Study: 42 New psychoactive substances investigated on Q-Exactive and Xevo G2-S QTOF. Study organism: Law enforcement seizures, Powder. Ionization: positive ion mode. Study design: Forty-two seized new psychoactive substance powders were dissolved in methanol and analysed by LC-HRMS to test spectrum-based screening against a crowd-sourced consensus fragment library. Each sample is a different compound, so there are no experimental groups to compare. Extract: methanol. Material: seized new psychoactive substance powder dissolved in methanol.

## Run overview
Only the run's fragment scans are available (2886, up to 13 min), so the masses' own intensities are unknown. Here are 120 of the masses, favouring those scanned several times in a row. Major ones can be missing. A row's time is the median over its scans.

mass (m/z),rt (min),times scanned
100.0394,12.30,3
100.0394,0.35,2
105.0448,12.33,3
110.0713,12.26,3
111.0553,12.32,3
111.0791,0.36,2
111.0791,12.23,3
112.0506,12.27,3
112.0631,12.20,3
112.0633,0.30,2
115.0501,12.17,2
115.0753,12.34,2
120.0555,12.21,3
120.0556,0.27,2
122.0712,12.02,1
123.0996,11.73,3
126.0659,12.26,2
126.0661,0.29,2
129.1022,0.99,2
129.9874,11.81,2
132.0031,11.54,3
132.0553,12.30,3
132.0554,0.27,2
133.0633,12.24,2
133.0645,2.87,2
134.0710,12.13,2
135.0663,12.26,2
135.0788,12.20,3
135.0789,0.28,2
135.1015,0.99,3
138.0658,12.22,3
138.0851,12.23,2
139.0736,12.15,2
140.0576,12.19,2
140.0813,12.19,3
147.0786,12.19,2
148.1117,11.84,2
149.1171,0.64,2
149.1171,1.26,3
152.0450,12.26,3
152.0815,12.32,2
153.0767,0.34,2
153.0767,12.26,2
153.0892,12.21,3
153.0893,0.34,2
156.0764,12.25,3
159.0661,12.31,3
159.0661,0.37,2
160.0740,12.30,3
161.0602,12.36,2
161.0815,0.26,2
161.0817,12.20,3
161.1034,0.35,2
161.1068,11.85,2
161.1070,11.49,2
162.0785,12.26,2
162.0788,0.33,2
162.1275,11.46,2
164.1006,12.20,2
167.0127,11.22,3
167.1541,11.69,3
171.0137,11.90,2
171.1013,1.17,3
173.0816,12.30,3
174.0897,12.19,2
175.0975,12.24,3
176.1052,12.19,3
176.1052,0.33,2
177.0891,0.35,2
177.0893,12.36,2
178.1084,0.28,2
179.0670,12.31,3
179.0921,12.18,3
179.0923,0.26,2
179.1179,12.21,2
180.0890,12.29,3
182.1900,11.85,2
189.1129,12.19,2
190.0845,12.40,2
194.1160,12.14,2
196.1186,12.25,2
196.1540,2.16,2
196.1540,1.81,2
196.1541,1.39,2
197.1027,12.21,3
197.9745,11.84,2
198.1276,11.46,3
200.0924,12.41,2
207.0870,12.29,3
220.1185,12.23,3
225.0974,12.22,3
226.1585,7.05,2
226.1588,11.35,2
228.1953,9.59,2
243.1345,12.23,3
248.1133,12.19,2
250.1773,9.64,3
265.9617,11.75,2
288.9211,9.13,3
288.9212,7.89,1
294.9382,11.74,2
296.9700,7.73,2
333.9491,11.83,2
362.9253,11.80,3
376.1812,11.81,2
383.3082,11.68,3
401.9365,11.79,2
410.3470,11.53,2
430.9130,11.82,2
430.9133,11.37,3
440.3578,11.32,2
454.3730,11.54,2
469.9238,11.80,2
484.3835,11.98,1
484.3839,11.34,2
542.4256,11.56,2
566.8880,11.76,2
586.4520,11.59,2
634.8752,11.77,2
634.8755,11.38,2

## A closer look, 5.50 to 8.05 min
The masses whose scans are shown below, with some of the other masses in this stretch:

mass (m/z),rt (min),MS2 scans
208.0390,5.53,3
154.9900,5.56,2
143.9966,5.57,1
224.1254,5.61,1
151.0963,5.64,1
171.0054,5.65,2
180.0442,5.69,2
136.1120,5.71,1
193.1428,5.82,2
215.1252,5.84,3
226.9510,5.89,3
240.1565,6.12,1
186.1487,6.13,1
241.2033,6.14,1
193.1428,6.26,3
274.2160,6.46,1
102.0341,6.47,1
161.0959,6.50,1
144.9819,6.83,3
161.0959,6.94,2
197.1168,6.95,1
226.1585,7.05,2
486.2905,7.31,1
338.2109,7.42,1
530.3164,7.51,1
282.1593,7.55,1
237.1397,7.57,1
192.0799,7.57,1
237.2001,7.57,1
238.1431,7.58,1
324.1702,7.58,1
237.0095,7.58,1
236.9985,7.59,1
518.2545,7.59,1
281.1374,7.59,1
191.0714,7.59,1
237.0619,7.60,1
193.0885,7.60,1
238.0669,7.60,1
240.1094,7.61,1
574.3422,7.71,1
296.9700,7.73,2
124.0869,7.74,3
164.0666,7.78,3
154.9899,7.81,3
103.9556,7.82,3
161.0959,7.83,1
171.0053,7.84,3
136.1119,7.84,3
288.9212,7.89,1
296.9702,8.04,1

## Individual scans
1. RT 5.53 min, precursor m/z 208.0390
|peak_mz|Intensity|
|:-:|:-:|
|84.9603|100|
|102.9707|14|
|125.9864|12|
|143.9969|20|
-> Probably not a sample metabolite as such: calcium adduct ion, CaC7H10N3O2+.

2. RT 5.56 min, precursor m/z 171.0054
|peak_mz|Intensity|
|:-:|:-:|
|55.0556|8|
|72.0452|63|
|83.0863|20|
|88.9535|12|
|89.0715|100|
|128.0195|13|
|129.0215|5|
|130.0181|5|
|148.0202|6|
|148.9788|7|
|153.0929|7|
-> Not annotated.

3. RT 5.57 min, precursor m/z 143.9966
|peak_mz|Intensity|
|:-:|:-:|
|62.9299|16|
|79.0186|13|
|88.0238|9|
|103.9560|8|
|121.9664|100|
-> Likely inorganic or metal-containing ion.

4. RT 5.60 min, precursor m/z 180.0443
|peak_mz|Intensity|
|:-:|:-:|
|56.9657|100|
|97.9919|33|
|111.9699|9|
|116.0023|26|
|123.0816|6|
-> Probably not a sample metabolite as such: calcium adduct ion, CaC6H10N3O+.

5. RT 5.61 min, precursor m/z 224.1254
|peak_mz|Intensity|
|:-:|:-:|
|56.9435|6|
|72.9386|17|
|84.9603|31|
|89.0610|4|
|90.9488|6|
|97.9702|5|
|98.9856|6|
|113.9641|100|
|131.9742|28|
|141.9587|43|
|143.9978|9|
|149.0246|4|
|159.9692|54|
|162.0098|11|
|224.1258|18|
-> Likely inorganic or metal-containing ion.

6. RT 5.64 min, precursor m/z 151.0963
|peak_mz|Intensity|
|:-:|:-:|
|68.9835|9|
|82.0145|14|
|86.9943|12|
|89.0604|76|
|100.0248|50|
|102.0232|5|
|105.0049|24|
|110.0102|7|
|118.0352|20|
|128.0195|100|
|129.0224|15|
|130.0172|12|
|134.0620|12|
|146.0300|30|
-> The ion is C6H15O4+. Some main peaks are unassigned, so the spectrum may be mixed.

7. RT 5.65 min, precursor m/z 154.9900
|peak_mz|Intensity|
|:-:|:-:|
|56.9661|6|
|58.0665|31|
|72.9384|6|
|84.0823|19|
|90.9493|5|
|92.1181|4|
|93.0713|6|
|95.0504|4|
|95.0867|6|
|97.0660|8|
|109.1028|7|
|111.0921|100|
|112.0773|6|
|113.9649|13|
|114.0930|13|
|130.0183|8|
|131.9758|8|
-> Not annotated.

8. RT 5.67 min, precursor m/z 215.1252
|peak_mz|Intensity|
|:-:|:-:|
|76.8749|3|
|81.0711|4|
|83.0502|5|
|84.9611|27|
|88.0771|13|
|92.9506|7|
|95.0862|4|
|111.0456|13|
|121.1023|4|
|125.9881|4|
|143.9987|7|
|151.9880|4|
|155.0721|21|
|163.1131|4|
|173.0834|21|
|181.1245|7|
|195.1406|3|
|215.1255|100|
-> Not annotated.

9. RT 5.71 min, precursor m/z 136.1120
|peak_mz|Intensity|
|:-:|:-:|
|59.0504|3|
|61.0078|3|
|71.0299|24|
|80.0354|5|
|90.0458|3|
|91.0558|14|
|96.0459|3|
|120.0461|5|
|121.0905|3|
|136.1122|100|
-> The ion is C9H14N+.

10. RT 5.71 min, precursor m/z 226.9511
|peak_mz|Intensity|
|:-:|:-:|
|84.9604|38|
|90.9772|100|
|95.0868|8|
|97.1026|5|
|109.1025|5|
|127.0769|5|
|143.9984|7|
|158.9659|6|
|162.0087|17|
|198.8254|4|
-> Likely salt cluster ion.

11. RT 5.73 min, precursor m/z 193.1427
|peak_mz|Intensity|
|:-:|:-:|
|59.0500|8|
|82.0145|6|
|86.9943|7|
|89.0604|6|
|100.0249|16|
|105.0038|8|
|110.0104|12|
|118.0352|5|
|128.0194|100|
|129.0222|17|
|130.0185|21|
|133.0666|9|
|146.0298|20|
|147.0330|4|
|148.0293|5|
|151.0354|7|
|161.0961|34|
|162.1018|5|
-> Ion formula probably C12H18NO+. What was isolated is the M+1 isotope of that ion.

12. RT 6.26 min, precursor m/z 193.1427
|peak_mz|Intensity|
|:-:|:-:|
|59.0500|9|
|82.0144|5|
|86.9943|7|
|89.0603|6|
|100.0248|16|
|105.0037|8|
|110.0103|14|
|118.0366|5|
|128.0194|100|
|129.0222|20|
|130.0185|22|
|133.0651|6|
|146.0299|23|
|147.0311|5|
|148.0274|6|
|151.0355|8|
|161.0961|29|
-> Ion formula probably C12H18NO+. What was isolated is the M+1 isotope of that ion.

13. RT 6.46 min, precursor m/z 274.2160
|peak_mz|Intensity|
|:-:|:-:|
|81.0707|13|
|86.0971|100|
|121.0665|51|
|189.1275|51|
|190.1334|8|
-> Likely formula C18H27NO ([M+H]+, ion C18H28NO+).
Chance of each structure for C18H27NO [M+H]+:
- 3-MeO-PCP, COc1cccc(C2(N3CCCCC3)CCCCC2)c1 0.49
- 4-MeO-PCP, COc1ccc(C2(N3CCCCC3)CCCCC2)cc1 0.17
- not listed 0.34
Peak formulas, by exact mass:
- 81.0707 C6H9+
- 86.0971 C5H12N+
- 121.0665 C8H9O+
- 189.1275 C13H17O+

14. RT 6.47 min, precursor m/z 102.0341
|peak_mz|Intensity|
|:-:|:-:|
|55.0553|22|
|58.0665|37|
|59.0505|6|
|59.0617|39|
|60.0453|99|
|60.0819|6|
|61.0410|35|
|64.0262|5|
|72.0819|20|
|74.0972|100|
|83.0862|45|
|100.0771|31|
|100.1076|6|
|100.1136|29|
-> No annotation.

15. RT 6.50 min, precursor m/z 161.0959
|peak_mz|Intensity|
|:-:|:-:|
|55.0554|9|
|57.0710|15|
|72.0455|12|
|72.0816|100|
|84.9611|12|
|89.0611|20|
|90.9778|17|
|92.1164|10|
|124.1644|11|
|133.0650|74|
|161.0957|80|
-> Precursor loses C2H4 to 133.0650. Fragments with one fitting formula: 57.0710 C4H9+, 55.0554 C4H7+.

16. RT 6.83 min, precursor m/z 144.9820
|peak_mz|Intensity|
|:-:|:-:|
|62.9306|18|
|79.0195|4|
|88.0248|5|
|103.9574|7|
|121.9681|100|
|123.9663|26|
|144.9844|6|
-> Likely inorganic or metal-containing ion.

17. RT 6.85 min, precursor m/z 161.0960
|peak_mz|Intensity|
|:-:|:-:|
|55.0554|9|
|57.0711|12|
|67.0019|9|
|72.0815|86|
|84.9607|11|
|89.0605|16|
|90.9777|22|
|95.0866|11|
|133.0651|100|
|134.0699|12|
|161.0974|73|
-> Precursor loses C2H4 to 133.0651. Fragments with one fitting formula: 95.0866 C7H11+, 57.0711 C4H9+, 55.0554 C4H7+.

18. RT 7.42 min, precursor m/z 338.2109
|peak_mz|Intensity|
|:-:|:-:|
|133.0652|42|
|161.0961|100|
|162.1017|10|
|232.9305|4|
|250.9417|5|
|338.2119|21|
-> Ion formula probably C22H28NO2+.
Peak formulas, by exact mass:
- 133.0652 C9H9O+
- 161.0961 C11H13O+
- 338.2119 precursor

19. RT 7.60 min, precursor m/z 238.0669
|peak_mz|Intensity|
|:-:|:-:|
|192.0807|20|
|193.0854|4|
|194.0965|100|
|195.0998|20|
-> Tentative formulas, best first: C15H12NS+ 0.09.

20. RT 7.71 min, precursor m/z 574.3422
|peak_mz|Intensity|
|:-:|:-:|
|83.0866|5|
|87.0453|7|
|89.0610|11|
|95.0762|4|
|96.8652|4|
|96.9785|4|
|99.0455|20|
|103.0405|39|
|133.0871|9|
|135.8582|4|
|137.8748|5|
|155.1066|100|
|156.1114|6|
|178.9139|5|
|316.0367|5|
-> Likely formula C25H48O13 ([M+NH4]+, ion C25H52NO13+). Class: Carboxylic acids and derivatives.
Peak formulas, by exact mass:
- 83.0866 C6H11+
- 87.0453 C4H7O2+
- 89.0610 C4H9O2+
- 99.0455 C5H7O2+
- 103.0405 C4H7O3+
- 133.0871 C6H13O3+
- 155.1066 C9H15O2+

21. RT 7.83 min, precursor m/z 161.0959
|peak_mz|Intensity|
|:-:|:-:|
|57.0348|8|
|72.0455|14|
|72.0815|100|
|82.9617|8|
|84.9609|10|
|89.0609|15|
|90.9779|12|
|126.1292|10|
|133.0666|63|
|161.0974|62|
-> Ion formula probably C11H13O+. May be an in-source fragment.

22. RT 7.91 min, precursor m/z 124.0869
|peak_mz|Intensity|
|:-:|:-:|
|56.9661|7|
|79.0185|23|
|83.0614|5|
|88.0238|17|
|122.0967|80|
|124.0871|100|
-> Fragments with one fitting formula: 83.0614 C4H7N2+.

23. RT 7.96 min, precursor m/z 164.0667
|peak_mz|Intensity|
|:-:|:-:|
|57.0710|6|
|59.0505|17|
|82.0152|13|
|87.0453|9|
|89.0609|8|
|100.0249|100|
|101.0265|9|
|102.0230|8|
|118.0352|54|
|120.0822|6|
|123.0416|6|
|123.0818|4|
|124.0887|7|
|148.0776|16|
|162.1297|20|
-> Probably not a sample metabolite as such: magnesium adduct ion, MgC6H10N3O+. This scan alone may not settle the call.

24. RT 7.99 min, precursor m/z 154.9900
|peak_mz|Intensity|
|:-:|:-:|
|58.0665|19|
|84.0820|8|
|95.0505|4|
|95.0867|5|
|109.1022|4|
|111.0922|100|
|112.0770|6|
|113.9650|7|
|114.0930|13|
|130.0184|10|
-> Not annotated.

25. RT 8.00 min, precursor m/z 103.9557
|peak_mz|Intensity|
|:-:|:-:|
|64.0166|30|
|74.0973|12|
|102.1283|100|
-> Unassigned.

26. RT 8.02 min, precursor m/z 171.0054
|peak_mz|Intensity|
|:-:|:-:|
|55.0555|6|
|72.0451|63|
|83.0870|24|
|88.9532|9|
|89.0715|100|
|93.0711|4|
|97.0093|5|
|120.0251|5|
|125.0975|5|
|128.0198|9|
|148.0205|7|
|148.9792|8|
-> No confident match or formula.

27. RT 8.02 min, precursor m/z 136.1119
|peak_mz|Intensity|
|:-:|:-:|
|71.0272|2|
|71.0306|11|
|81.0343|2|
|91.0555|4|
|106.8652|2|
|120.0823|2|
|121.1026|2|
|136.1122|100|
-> The ion is C9H14N+.

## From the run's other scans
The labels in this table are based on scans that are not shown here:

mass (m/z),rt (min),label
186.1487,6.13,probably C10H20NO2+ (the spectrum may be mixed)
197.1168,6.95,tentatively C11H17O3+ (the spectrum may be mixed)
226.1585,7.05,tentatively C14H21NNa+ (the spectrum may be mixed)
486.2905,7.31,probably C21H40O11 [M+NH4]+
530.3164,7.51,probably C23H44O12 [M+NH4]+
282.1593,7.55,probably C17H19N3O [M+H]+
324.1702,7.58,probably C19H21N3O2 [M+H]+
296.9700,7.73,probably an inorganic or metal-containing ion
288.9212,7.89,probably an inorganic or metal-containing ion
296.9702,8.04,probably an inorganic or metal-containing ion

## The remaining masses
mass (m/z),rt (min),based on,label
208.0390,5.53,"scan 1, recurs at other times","probably a calcium adduct ion (perhaps background, or a peak's tail)"
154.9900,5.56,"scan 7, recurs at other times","no label (perhaps background, or a peak's tail)"
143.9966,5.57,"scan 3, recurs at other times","probably an inorganic or metal-containing ion (perhaps background, or a peak's tail)"
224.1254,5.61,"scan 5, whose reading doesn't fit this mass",no label
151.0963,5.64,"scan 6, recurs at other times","probably C6H15O4+ (the spectrum may be mixed) (perhaps background, or a peak's tail)"
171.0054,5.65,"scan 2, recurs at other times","no label (perhaps background, or a peak's tail)"
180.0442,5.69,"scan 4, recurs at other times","probably a calcium adduct ion (perhaps background, or a peak's tail)"
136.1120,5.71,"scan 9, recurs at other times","probably C9H14N+ (perhaps background, or a peak's tail)"
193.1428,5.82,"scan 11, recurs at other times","perhaps an isotope peak of C12H18NO+ (perhaps background, or a peak's tail)"
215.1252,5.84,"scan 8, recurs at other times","no label (perhaps background, or a peak's tail)"
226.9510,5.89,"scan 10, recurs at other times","probably a salt cluster ion (perhaps background, or a peak's tail)"
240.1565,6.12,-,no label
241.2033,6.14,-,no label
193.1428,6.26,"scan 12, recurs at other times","perhaps an isotope peak of C12H18NO+ (perhaps background, or a peak's tail)"
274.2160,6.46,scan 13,probably C18H27NO [M+H]+
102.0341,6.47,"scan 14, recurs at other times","no label (perhaps background, or a peak's tail)"
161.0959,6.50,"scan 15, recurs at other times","no label (perhaps background, or a peak's tail)"
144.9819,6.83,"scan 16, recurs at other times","probably an inorganic or metal-containing ion (perhaps background, or a peak's tail)"
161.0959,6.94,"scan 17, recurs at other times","no label (perhaps background, or a peak's tail)"
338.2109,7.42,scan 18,tentatively C22H28NO2+
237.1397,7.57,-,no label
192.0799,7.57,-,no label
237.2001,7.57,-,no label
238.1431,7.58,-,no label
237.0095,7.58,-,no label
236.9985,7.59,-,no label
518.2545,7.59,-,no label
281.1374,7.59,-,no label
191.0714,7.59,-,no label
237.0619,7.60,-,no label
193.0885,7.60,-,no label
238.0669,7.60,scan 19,no label
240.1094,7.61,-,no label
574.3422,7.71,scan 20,probably C25H48O13 [M+NH4]+
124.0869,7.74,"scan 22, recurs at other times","no label (perhaps background, or a peak's tail)"
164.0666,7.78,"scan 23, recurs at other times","probably a magnesium adduct ion (perhaps background, or a peak's tail)"
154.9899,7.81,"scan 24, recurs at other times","no label (perhaps background, or a peak's tail)"
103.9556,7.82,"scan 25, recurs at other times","no label (perhaps background, or a peak's tail)"
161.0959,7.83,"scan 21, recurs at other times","tentatively C11H13O+ (perhaps background, or a peak's tail)"
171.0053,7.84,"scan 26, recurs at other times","no label (perhaps background, or a peak's tail)"
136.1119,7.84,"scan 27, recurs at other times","probably C9H14N+ (perhaps background, or a peak's tail)"